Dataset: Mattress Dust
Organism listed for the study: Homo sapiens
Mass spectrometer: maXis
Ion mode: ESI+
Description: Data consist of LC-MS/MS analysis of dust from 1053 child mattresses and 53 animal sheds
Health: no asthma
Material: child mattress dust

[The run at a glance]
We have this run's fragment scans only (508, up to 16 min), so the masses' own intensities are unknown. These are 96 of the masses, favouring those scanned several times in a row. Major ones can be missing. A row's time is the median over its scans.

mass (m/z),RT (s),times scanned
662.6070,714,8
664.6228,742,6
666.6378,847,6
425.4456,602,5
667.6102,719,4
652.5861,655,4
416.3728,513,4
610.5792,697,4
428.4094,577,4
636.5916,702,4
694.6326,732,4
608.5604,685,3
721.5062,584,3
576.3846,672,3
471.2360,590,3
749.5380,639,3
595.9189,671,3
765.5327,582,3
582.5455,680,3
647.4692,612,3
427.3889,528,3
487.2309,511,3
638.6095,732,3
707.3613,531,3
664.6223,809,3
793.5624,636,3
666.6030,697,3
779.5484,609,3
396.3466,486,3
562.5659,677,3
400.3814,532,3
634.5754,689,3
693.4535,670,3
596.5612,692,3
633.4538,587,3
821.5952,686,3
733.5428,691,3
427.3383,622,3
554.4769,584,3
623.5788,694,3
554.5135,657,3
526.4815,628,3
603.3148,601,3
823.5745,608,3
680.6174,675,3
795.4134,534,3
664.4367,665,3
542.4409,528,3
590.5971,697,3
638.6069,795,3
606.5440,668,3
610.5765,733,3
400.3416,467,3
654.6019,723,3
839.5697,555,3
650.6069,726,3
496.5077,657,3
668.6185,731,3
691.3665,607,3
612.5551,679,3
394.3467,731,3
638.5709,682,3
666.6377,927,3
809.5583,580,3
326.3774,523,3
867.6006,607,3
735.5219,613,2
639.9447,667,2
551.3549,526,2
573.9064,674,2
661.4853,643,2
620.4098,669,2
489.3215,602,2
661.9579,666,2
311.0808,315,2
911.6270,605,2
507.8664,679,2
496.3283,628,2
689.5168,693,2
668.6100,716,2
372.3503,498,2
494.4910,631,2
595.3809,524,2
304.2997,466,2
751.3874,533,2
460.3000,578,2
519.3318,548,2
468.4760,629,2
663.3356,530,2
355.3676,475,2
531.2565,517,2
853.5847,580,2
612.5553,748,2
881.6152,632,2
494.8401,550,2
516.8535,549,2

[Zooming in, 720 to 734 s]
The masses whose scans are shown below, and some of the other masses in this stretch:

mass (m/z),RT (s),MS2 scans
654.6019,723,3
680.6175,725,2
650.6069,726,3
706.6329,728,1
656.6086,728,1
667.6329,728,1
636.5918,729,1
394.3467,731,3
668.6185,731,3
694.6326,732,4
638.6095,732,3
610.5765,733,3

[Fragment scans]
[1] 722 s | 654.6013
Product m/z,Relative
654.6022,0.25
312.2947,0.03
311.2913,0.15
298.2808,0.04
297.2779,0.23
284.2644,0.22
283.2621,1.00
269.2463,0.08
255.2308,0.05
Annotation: Best ion formula, uncertain: C40H80NO5+.
Peak assignments:
- 255.2308 C16H31O2+
- 269.2463 C17H33O2+
- 283.2621 C18H35O2+
- 297.2779 C19H37O2+
- 311.2913 C20H39O2+
- 654.6022 precursor

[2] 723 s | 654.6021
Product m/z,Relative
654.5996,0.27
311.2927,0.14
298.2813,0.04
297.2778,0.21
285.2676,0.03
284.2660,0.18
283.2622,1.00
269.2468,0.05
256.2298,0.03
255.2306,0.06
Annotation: Best ion formula, uncertain: C40H80NO5+.
Peak assignments:
- 255.2306 C16H31O2+
- 269.2468 C17H33O2+
- 283.2622 C18H35O2+
- 297.2778 C19H37O2+
- 311.2927 C20H39O2+
- 654.5996 precursor

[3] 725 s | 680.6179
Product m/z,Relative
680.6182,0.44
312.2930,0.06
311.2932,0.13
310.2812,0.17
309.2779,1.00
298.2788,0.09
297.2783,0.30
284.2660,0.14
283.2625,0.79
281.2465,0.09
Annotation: Best ion formula, uncertain: C42H82NO5+. This ion alone may not settle the call. (p = 0.72).
Peak assignments:
- 281.2465 C18H33O2+
- 283.2625 C18H35O2+
- 297.2783 C19H37O2+
- 309.2779 C20H37O2+
- 311.2932 C20H39O2+
- 312.2930 C19H38NO2+
- 680.6182 precursor

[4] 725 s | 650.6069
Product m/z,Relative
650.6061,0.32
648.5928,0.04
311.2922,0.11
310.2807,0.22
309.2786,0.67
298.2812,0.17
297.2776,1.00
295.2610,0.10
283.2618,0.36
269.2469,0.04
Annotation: Ion formula C41H80NO4+; adduct and structure open. This ion alone may not settle the call. (p = 0.91).
Peak assignments:
- 283.2618 C18H35O2+
- 295.2610 C19H35O2+
- 297.2776 C19H37O2+
- 309.2786 C20H37O2+
- 311.2922 C20H39O2+
- 650.6061 precursor

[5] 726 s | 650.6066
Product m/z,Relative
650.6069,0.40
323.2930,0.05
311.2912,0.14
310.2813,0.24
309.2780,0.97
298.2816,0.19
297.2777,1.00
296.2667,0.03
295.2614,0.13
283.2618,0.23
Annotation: Ion formula C41H80NO4+; adduct and structure open. This ion alone may not settle the call. (p = 0.91).
Peak assignments:
- 283.2618 C18H35O2+
- 295.2614 C19H35O2+
- 297.2777 C19H37O2+
- 309.2780 C20H37O2+
- 311.2912 C20H39O2+
- 323.2930 C21H39O2+
- 650.6069 precursor

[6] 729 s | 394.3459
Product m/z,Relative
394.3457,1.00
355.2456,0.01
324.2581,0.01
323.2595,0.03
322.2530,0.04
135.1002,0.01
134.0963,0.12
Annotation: Likely DODPA, CC(C)(C)CC(C)(C)c1ccc(Nc2ccc(C(C)(C)CC(C)(C)C)cc2)cc1 (C28H43N, [M+H]+). (p = 0.71). Likely class: Benzene and substituted derivatives.
Peak assignments:
- 134.0963 C9H12N+
- 322.2530 C23H32N+ (piece *C(C)(C)c1ccc(Nc2ccc(C(C)(C)CC(C)(C)C)cc2)cc1)
- 394.3457 precursor
Possible structures for C28H43N [M+H]+ (probability):
- DODPA, CC(C)(C)CC(C)(C)c1ccc(Nc2ccc(C(C)(C)CC(C)(C)C)cc2)cc1: 71%
- CCCCCC(C)(C)c1ccc(Nc2ccc(C(C)(C)CCCCC)cc2)cc1: 12%
- CCC(C)(C)C(C)(C)c1ccc(Nc2ccc(C(C)(C)C(C)(C)CC)cc2)cc1: 4%
- something else: 13%

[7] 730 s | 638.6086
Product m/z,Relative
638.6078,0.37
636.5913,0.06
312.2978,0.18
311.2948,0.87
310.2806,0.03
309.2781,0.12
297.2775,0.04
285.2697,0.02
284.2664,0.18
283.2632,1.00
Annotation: Best ion formula, uncertain: C40H80NO4+. (p = 0.85).
Peak assignments:
- 283.2632 C18H35O2+
- 297.2775 C19H37O2+
- 309.2781 C20H37O2+
- 311.2948 C20H39O2+
- 638.6078 precursor

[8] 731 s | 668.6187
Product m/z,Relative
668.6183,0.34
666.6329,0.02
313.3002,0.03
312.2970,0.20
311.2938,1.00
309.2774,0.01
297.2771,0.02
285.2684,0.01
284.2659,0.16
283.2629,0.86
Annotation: Best ion formula, uncertain: C41H82NO5+.
Peak assignments:
- 283.2629 C18H35O2+
- 311.2938 C20H39O2+
- 668.6183 precursor

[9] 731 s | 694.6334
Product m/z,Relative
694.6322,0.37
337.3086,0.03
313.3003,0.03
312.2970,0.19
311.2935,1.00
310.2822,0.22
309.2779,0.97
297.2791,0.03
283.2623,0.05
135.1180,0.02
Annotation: Best ion formula, uncertain: C43H84NO5+. (p = 0.59).
Peak assignments:
- 283.2623 C18H35O2+
- 309.2779 C20H37O2+
- 311.2935 C20H39O2+
- 694.6322 precursor
Possible structures for C43H84NO5 [M]+ (probability):
- CCCCCCCCC=CCCCCCCCC(=O)OCC[N+](C)(CCO)CCOC(=O)CCCCCCCCCCCCCCCCC: 48%
- something else: 52%

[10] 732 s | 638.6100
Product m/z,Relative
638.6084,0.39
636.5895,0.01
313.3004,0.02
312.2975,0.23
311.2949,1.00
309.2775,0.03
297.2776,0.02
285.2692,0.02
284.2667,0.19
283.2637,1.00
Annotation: Best ion formula, uncertain: C40H80NO4+. (p = 0.85).
Peak assignments:
- 283.2637 C18H35O2+
- 311.2949 C20H39O2+
- 638.6084 precursor

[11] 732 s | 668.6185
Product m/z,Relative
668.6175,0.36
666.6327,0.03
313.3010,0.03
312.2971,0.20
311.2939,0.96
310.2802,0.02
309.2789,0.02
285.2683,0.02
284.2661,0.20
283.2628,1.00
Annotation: Best ion formula, uncertain: C41H82NO5+.
Peak assignments:
- 283.2628 C18H35O2+
- 311.2939 C20H39O2+
- 668.6175 precursor

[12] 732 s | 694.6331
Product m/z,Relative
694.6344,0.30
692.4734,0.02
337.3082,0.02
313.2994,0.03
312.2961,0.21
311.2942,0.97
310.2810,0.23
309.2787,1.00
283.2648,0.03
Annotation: Best ion formula, uncertain: C43H84NO5+. (p = 0.59).
Peak assignments:
- 309.2787 C20H37O2+
- 311.2942 C20H39O2+
- 694.6344 precursor
Possible structures for C43H84NO5 [M]+ (probability):
- CCCCCCCCC=CCCCCCCCC(=O)OCC[N+](C)(CCO)CCOC(=O)CCCCCCCCCCCCCCCCC: 48%
- something else: 52%

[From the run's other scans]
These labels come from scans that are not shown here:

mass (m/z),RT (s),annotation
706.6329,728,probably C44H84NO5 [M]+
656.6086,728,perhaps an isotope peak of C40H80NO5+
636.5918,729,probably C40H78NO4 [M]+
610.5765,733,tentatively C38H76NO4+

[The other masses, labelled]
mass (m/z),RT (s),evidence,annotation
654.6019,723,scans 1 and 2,tentatively C40H80NO5+
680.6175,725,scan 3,tentatively C42H82NO5+
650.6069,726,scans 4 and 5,probably C41H80NO4+
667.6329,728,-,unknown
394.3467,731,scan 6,"likely DODPA, C28H43N [M+H]+, usually a lab contaminant"
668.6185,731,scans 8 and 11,tentatively C41H82NO5+
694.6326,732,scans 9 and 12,tentatively C43H84NO5+
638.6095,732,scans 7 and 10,tentatively C40H80NO4+